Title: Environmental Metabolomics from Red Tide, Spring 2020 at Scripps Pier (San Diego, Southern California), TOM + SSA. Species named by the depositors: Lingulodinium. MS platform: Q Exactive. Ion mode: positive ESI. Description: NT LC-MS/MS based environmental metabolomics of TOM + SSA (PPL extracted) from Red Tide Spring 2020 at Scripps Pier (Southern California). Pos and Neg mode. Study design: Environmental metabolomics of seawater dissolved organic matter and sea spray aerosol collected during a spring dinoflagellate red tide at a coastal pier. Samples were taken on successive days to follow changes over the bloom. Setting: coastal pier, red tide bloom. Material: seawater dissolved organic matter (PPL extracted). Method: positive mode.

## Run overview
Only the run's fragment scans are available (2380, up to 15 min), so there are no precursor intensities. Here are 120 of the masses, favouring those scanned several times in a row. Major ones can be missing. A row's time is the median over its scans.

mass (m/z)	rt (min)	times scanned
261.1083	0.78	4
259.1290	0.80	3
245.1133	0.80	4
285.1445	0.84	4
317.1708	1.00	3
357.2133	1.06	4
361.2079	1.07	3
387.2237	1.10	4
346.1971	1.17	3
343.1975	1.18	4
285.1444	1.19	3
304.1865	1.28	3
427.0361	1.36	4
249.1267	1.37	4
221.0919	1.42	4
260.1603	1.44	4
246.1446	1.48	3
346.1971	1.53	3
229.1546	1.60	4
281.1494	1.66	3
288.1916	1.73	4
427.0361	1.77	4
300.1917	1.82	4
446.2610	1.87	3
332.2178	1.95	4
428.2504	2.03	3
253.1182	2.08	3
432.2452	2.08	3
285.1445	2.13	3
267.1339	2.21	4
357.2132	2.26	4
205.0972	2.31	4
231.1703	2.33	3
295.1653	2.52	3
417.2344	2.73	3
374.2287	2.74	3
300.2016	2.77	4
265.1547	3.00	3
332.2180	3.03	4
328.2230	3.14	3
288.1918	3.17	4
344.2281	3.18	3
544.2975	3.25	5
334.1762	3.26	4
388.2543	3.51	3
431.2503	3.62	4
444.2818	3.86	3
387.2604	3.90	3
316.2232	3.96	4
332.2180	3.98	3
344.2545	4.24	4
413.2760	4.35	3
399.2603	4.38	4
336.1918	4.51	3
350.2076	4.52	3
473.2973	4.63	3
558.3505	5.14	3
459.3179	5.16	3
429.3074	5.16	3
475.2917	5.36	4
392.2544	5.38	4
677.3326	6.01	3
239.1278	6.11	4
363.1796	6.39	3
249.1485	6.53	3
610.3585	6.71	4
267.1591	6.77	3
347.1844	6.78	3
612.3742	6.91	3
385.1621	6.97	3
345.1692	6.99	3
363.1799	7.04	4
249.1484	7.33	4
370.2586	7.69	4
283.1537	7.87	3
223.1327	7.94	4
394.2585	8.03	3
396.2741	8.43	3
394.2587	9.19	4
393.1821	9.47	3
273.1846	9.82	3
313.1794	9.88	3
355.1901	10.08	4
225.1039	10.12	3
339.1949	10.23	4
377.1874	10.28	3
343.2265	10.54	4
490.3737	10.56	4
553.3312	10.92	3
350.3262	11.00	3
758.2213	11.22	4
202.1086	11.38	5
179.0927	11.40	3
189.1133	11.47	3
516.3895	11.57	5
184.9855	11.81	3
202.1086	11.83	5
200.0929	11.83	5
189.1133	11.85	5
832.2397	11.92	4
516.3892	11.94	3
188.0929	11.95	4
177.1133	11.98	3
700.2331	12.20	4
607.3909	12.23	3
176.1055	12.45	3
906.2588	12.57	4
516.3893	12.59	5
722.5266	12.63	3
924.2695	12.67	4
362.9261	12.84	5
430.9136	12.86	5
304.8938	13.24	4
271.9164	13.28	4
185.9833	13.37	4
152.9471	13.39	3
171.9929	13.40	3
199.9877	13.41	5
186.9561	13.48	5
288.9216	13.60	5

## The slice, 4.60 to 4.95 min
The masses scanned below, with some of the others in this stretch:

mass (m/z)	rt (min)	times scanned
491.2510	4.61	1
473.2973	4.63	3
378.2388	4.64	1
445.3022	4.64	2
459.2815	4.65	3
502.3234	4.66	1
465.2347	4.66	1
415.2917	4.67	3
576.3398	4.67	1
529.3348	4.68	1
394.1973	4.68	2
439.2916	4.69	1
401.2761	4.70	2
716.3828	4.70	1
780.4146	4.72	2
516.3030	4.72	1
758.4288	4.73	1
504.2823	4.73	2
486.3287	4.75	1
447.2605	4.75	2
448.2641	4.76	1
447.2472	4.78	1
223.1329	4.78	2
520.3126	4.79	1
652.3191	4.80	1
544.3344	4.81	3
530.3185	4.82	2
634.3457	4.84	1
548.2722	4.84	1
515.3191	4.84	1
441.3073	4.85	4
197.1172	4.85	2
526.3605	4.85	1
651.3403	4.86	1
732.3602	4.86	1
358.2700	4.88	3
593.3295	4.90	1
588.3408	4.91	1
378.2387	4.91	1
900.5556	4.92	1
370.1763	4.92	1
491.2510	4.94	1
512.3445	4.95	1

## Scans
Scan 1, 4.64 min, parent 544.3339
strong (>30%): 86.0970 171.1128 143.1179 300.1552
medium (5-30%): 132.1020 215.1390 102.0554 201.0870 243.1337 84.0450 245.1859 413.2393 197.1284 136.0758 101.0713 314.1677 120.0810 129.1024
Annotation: Likely formula C25H45N5O8 ([M+H]+, ion C25H46N5O8+). (p = 0.98).
Fragment ions:
  84.0450 C4H6NO+
  86.0970 C5H12N+
  101.0713 C4H9N2O+
  102.0554 C4H8NO2+
  132.1020 C6H14NO2+
  136.0758 C8H10NO+
  143.1179 C7H15N2O+
  171.1128 C8H15N2O2+
  197.1284 C10H17N2O2+
  201.0870 C8H13N2O4+
  215.1390 C10H19N2O3+
  243.1337 C11H19N2O4+
  245.1859 C12H25N2O3+
  300.1552 C13H22N3O5+
  314.1677 C9H24N5O7+
  413.2393 C19H33N4O6+

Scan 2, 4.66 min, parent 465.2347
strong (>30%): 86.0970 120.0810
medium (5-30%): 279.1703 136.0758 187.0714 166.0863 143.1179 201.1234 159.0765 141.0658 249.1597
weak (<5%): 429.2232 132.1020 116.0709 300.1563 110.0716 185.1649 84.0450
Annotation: Likely formula C22H32N4O7 ([M+H]+, ion C22H33N4O7+). (p = 0.96). Class: Polypeptides.
Fragment ions:
  86.0970 C5H12N+
  116.0709 C5H10NO2+
  132.1020 C6H14NO2+
  136.0758 C8H10NO+
  141.0658 C6H9N2O2+
  143.1179 C7H15N2O+
  159.0765 C6H11N2O3+
  166.0863 C9H12NO2+
  187.0714 C7H11N2O4+
  201.1234 C9H17N2O3+
  249.1597 C14H21N2O2+
  279.1703 C15H23N2O3+

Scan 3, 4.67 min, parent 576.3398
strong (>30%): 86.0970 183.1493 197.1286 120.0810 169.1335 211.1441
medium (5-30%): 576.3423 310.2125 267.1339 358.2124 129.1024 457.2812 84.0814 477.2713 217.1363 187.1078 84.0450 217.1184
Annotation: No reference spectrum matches. Formula candidates: C29H46N5O7+, score 0.12. Low-mass fragments fit 169.1335 C9H17N2O+, 86.0970 C5H12N+, 84.0814 C5H10N+, 84.0450 C4H6NO+. Often a marker: 86.0970 (leucine or isoleucine immonium); isomers are possible.

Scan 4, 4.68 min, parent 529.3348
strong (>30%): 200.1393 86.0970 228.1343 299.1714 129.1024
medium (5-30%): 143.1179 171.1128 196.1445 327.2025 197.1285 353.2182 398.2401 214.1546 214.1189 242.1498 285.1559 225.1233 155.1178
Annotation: Ion formula probably C24H45N6O7+. The call may need more than this one scan. (p = 0.71).
Fragment ions:
  86.0970 C5H12N+
  143.1179 C7H15N2O+
  155.1178 C8H15N2O+
  171.1128 C8H15N2O2+
  196.1445 C10H18N3O+
  197.1285 C10H17N2O2+
  200.1393 C9H18N3O2+
  214.1189 C9H16N3O3+
  214.1546 C10H20N3O2+
  225.1233 C11H17N2O3+
  228.1343 C10H18N3O3+
  242.1498 C11H20N3O3+
  285.1559 C12H21N4O4+
  299.1714 C13H23N4O4+
  327.2025 C15H27N4O4+
  353.2182 C17H29N4O4+
  398.2401 C18H32N5O5+

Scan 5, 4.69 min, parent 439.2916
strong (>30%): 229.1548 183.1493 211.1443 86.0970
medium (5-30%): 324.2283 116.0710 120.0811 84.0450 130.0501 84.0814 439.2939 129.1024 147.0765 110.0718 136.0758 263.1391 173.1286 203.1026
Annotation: Likely formula C22H38N4O5 ([M+H]+, ion C22H39N4O5+). (p = 0.95). Class: Polypeptides.
Fragment ions:
  84.0450 C4H6NO+
  84.0814 C5H10N+
  86.0970 C5H12N+
  110.0718 C5H8N3+
  116.0710 C5H10NO2+
  130.0501 C5H8NO3+
  136.0758 C8H10NO+
  147.0765 C5H11N2O3+
  173.1286 C8H17N2O2+
  183.1493 C10H19N2O+
  203.1026 C8H15N2O4+
  211.1443 C11H19N2O2+
  229.1548 C11H21N2O3+
  263.1391 C14H19N2O3+
  324.2283 C17H30N3O3+
  439.2939 C22H39N4O5+ (precursor)
Candidates for C22H38N4O5 [M+H]+, with the chance of each:
  CC(C)CC(N)C(=O)N1CCCC1C(=O)NC(CC(C)C)C(=O)N1CCCC1C(=O)O (in silico): 0.07
  CCC(C)C(N)C(=O)N1CCCC1C(=O)NC(CC(C)C)C(=O)N1CCCC1C(=O)O (in silico): 0.04
  CCC(C)C(NC(=O)C1CCCN1C(=O)C(N)CC(C)C)C(=O)N1CCCC1C(=O)O (in silico): 0.03
  none of these: 0.86

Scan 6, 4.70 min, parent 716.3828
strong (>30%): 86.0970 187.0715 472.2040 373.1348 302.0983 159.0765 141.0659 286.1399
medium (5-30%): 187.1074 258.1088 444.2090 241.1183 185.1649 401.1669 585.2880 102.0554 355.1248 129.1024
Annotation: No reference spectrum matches. No confident formula. Low-mass fragments fit 159.0765 C6H11N2O3+, 141.0659 C6H9N2O2+, 102.0554 C4H8NO2+, 86.0970 C5H12N+. Often a marker: 86.0970 (leucine or isoleucine immonium); isomers are possible.

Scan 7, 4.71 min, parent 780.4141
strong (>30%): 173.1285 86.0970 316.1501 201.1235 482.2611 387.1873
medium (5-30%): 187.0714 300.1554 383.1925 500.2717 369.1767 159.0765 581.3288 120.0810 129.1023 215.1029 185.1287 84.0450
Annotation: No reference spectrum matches. No confident formula. Low-mass fragments fit 173.1285 C8H17N2O2+, 159.0765 C6H11N2O3+, 86.0970 C5H12N+, 84.0450 C4H6NO+. Often a marker: 86.0970 (leucine or isoleucine immonium); isomers are possible.

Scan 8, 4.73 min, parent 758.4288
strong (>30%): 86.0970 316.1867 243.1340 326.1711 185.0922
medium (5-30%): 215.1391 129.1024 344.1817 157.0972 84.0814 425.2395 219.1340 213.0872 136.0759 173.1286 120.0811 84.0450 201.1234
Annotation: Likely formula C34H59N7O12 ([M+H]+, ion C34H60N7O12+). This scan alone may not settle the call. (p = 0.77).
Fragment ions:
  84.0450 C4H6NO+
  84.0814 C5H10N+
  86.0970 C5H12N+
  136.0759 C8H10NO+
  157.0972 C7H13N2O2+
  173.1286 C8H17N2O2+
  185.0922 C8H13N2O3+
  201.1234 C9H17N2O3+
  213.0872 C9H13N2O4+
  215.1391 C10H19N2O3+
  219.1340 C9H19N2O4+
  243.1340 C11H19N2O4+
  316.1867 C14H26N3O5+
  326.1711 C15H24N3O5+
  344.1817 C15H26N3O6+

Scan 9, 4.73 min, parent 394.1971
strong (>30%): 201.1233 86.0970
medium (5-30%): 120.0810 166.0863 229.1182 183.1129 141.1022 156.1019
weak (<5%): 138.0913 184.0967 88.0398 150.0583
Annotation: Tentatively Asp-Ile-Phe, CCC(C)C(NC(=O)C(N)CC(=O)O)C(=O)NC(Cc1ccccc1)C(=O)O or a related isomer (C19H27N3O6, [M+H]+). (p = 0.52). Class: Polypeptides.
Fragment ions:
  86.0970 C5H12N+
  138.0913 C8H12NO+
  141.1022 C7H13N2O+
  156.1019 C8H14NO2+
  166.0863 C9H12NO2+
  183.1129 C9H15N2O2+
  201.1233 C9H17N2O3+
  229.1182 C10H17N2O4+

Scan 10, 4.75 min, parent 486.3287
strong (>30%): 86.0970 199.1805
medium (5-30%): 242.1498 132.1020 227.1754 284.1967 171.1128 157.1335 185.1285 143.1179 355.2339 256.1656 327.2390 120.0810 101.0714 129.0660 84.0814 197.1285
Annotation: Likely formula C23H43N5O6 ([M+H]+, ion C23H44N5O6+). (p = 0.82).
Fragment ions:
  84.0814 C5H10N+
  86.0970 C5H12N+
  101.0714 C4H9N2O+
  129.0660 C5H9N2O2+
  132.1020 C6H14NO2+
  143.1179 C7H15N2O+
  157.1335 C8H17N2O+
  171.1128 C8H15N2O2+
  185.1285 C9H17N2O2+
  197.1285 C10H17N2O2+
  199.1805 C11H23N2O+
  227.1754 C12H23N2O2+
  242.1498 C11H20N3O3+
  256.1656 C12H22N3O3+
  284.1967 C14H26N3O3+
  327.2390 C16H31N4O3+
  355.2339 C17H31N4O4+

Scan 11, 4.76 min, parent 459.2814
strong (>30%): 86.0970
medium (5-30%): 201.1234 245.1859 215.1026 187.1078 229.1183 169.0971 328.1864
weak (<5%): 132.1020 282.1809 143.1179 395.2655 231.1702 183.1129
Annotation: Likely formula C21H38N4O7 ([M+H]+, ion C21H39N4O7+). (p = 0.91).
Fragment ions:
  86.0970 C5H12N+
  132.1020 C6H14NO2+
  169.0971 C8H13N2O2+
  187.1078 C8H15N2O3+
  201.1234 C9H17N2O3+
  215.1026 C9H15N2O4+
  229.1183 C10H17N2O4+
  245.1859 C12H25N2O3+
  328.1864 C15H26N3O5+

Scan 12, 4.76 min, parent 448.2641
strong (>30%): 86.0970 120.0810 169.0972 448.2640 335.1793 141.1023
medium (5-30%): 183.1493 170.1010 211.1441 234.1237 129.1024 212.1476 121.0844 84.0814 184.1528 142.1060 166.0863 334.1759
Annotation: Likely formula C23H34N4O5 ([M+H]+, ion C23H35N4O5+). The selected precursor is its M+1 isotope peak. (p = 0.71)

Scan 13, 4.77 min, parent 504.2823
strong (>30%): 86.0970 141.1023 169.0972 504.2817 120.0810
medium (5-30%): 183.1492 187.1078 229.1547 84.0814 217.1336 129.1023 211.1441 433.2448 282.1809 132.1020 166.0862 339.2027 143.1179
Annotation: Ion formula probably C25H38N5O6+. This scan alone may not settle the call. (p = 0.70).
Fragment ions:
  84.0814 C5H10N+
  86.0970 C5H12N+
  132.1020 C6H14NO2+
  141.1023 C7H13N2O+
  143.1179 C7H15N2O+
  166.0862 C9H12NO2+
  169.0972 C8H13N2O2+
  183.1492 C10H19N2O+
  187.1078 C8H15N2O3+
  211.1441 C11H19N2O2+
  217.1336 C13H17N2O+
  229.1547 C11H21N2O3+
  282.1809 C14H24N3O3+
  339.2027 C16H27N4O4+
  433.2448 C22H33N4O5+ (loss of C3H5NO)
  504.2817 C25H38N5O6+ (precursor)
Candidates for C25H37N5O6 [M+H]+, with the chance of each:
  CC(C)CC(N)C(=O)NC(CCC(N)=O)C(=O)NC(Cc1ccccc1)C(=O)N1CCCC1C(=O)O (in silico): 0.11
  none of these: 0.89

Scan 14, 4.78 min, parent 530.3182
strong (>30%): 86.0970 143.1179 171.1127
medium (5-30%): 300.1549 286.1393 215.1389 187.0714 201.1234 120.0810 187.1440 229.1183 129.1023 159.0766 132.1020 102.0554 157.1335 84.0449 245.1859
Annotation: Likely formula C24H43N5O8 ([M+H]+, ion C24H44N5O8+). (p = 0.82).
Fragment ions:
  84.0449 C4H6NO+
  86.0970 C5H12N+
  102.0554 C4H8NO2+
  132.1020 C6H14NO2+
  143.1179 C7H15N2O+
  157.1335 C8H17N2O+
  159.0766 C6H11N2O3+
  171.1127 C8H15N2O2+
  187.0714 C7H11N2O4+
  187.1440 C9H19N2O2+
  201.1234 C9H17N2O3+
  215.1389 C10H19N2O3+
  229.1183 C10H17N2O4+
  245.1859 C12H25N2O3+
  286.1393 C12H20N3O5+
  300.1549 C13H22N3O5+

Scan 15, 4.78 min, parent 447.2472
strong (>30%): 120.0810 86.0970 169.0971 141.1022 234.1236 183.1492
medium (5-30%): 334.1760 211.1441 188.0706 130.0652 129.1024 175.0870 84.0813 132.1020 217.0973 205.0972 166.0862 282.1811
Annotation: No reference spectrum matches. No confident formula. Low-mass fragments fit 169.0971 C8H13N2O2+, 141.1022 C7H13N2O+, 132.1020 C6H14NO2+, 130.0652 C9H8N+, 86.0970 C5H12N+, 84.0813 C5H10N+. Often a marker: 130.0652 (indole methylene), 86.0970 (leucine or isoleucine immonium), 84.0813 (lysine or pipecolate immonium); isomers are possible.

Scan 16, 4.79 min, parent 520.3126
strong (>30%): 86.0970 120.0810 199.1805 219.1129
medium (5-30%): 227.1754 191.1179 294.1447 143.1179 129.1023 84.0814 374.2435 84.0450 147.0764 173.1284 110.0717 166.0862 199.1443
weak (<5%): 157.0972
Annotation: Likely formula C26H41N5O6 ([M+H]+, ion C26H42N5O6+). (p = 0.99). Class: Polypeptides.
Fragment ions:
  84.0450 C4H6NO+
  84.0814 C5H10N+
  86.0970 C5H12N+
  110.0717 C5H8N3+
  143.1179 C7H15N2O+
  147.0764 C5H11N2O3+
  157.0972 C7H13N2O2+
  166.0862 C9H12NO2+
  173.1284 C8H17N2O2+
  191.1179 C11H15N2O+
  199.1443 C10H19N2O2+
  199.1805 C11H23N2O+
  219.1129 C12H15N2O2+
  227.1754 C12H23N2O2+
  294.1447 C14H20N3O4+
  374.2435 C21H32N3O3+

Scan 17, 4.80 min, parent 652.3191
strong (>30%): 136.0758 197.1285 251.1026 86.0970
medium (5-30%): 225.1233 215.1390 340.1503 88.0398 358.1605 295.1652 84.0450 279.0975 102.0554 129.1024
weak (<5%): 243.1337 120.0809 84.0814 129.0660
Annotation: Likely formula C30H45N5O11 ([M+H]+, ion C30H46N5O11+). (p = 0.99). Class: Polypeptides.
Fragment ions:
  84.0450 C4H6NO+
  84.0814 C5H10N+
  86.0970 C5H12N+
  88.0398 C3H6NO2+
  102.0554 C4H8NO2+
  129.0660 C5H9N2O2+
  136.0758 C8H10NO+
  197.1285 C10H17N2O2+
  215.1390 C10H19N2O3+
  225.1233 C11H17N2O3+
  243.1337 C11H19N2O4+
  251.1026 C12H15N2O4+
  279.0975 C13H15N2O5+
  295.1652 C15H23N2O4+
  340.1503 C15H22N3O6+

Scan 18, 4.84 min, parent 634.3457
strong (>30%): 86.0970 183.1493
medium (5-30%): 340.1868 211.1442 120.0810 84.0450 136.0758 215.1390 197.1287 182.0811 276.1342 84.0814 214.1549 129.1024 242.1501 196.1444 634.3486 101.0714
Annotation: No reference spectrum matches. No confident formula. Low-mass fragments fit 136.0758 C8H10NO+, 101.0714 C4H9N2O+, 86.0970 C5H12N+, 84.0814 C5H10N+, 84.0450 C4H6NO+. Often a marker: 136.0758 (tyrosine immonium), 86.0970 (leucine or isoleucine immonium), 84.0450 (glutamate or glutamine fragment); isomers are possible.

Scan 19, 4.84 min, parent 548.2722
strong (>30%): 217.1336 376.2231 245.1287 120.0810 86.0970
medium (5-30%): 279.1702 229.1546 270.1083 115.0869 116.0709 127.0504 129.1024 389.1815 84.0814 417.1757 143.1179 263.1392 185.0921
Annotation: Ion formula probably C26H38N5O8+. (p = 0.68).
Fragment ions:
  84.0814 C5H10N+
  86.0970 C5H12N+
  115.0869 C5H11N2O+
  116.0709 C5H10NO2+
  127.0504 C5H7N2O2+
  143.1179 C7H15N2O+
  185.0921 C8H13N2O3+
  217.1336 C13H17N2O+
  229.1546 C11H21N2O3+
  245.1287 C14H17N2O2+
  263.1392 C14H19N2O3+
  270.1083 C11H16N3O5+
  279.1702 C15H23N2O3+
  376.2231 C20H30N3O4+
  389.1815 C19H25N4O5+

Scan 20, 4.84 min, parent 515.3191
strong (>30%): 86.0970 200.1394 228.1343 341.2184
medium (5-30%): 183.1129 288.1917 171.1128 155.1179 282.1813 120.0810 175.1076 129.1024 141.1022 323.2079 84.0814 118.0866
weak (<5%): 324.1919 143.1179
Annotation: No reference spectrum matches. Formula candidates: C23H43N6O7+, score 0.11. Low-mass fragments fit 171.1128 C8H15N2O2+, 155.1179 C8H15N2O+, 141.1022 C7H13N2O+, 118.0866 C5H12NO2+, 86.0970 C5H12N+, 84.0814 C5H10N+. Often a marker: 86.0970 (leucine or isoleucine immonium); isomers are possible.

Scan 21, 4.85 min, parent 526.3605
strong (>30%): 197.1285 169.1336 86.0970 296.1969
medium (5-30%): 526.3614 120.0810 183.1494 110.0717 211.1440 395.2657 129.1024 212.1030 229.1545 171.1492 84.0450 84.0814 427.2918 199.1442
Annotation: Ion formula probably C26H48N5O6+. (p = 0.58).
Fragment ions:
  84.0450 C4H6NO+
  84.0814 C5H10N+
  86.0970 C5H12N+
  110.0717 C5H8N3+
  169.1336 C9H17N2O+
  171.1492 C9H19N2O+
  183.1494 C10H19N2O+
  197.1285 C10H17N2O2+
  199.1442 C10H19N2O2+
  211.1440 C11H19N2O2+
  212.1030 C9H14N3O3+
  229.1545 C11H21N2O3+
  296.1969 C15H26N3O3+
  395.2657 C20H35N4O4+
  427.2918 C21H39N4O5+ (loss of C5H9NO)
  526.3614 C26H48N5O6+ (precursor)
Candidates for C26H47N5O6 [M+H]+, with the chance of each:
  COC(=O)C(NC(=O)C(NC(=O)C(NC(=O)C1CCCN1C(=O)C(N)C(C)C)C(C)C)C(C)C)C(C)C (in silico): 0.11
  none of these: 0.89

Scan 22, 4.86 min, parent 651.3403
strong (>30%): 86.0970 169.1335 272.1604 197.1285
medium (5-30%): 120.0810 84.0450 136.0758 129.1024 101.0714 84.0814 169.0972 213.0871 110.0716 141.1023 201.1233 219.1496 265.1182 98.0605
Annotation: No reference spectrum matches. No confident formula. Low-mass fragments fit 169.1335 C9H17N2O+, 169.0972 C8H13N2O2+, 141.1023 C7H13N2O+, 136.0758 C8H10NO+, 110.0716 C5H8N3+, 101.0714 C4H9N2O+, 98.0605 C5H8NO+, 86.0970 C5H12N+, 84.0814 C5H10N+, 84.0450 C4H6NO+. Often a marker: 136.0758 (tyrosine immonium), 86.0970 (leucine or isoleucine immonium), 84.0814 (lysine or pipecolate immonium); isomers are possible.

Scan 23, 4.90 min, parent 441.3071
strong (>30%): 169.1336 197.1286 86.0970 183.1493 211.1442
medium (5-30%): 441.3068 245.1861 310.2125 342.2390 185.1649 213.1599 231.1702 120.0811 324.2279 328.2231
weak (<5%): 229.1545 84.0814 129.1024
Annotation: Likely formula C22H40N4O5 ([M+H]+, ion C22H41N4O5+). (p = 0.99).
Fragment ions:
  84.0814 C5H10N+
  86.0970 C5H12N+
  169.1336 C9H17N2O+
  183.1493 C10H19N2O+
  185.1649 C10H21N2O+
  197.1286 C10H17N2O2+
  211.1442 C11H19N2O2+
  213.1599 C11H21N2O2+
  229.1545 C11H21N2O3+
  231.1702 C11H23N2O3+
  245.1861 C12H25N2O3+
  310.2125 C16H28N3O3+
  324.2279 C17H30N3O3+
  328.2231 C16H30N3O4+
  342.2390 C17H32N3O4+ (loss of C5H9NO)
  441.3068 C22H41N4O5+ (precursor)

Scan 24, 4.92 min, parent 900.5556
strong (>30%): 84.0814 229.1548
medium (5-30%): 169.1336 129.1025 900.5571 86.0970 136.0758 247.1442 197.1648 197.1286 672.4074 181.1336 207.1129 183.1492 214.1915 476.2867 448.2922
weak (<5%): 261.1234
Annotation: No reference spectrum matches. No confident formula. Low-mass fragments fit 169.1336 C9H17N2O+, 136.0758 C8H10NO+, 86.0970 C5H12N+, 84.0814 C5H10N+. Often a marker: 136.0758 (tyrosine immonium), 86.0970 (leucine or isoleucine immonium), 84.0814 (lysine or pipecolate immonium); isomers are possible.

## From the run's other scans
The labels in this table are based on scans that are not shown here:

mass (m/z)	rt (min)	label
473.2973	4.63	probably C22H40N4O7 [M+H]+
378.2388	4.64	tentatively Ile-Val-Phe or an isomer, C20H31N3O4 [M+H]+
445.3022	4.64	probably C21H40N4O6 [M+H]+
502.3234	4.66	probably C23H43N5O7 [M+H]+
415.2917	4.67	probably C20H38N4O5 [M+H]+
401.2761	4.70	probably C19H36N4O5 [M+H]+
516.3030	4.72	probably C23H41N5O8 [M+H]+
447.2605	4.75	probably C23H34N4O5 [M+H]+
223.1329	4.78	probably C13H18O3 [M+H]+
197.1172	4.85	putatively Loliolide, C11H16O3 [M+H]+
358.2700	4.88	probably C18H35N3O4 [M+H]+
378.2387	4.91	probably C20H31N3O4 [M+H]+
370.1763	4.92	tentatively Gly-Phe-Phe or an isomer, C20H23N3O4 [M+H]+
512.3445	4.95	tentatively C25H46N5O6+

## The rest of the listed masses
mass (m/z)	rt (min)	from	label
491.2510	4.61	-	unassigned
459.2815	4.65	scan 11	probably C21H38N4O7 [M+H]+
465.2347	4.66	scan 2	probably C22H32N4O7 [M+H]+
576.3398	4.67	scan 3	unassigned
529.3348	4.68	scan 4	tentatively C24H45N6O7+
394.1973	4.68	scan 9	tentatively Asp-Ile-Phe or an isomer, C19H27N3O6 [M+H]+
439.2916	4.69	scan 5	probably C22H38N4O5 [M+H]+
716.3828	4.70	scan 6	unassigned
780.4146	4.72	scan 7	unassigned
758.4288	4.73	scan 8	probably C34H59N7O12 [M+H]+
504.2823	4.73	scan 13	tentatively C25H38N5O6+
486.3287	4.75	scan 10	probably C23H43N5O6 [M+H]+
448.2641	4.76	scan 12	perhaps an isotope peak of C23H35N4O5+
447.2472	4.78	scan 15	unassigned
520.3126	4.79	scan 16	probably C26H41N5O6 [M+H]+
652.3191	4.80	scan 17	probably C30H45N5O11 [M+H]+
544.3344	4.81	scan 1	probably C25H45N5O8 [M+H]+
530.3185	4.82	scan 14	probably C24H43N5O8 [M+H]+
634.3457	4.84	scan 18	unassigned
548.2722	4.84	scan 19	tentatively C26H38N5O8+
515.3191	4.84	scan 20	unassigned
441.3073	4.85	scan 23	probably C22H40N4O5 [M+H]+
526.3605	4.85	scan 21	tentatively C26H48N5O6+
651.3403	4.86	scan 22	unassigned
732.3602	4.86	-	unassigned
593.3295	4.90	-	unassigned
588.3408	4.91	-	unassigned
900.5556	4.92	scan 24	unassigned
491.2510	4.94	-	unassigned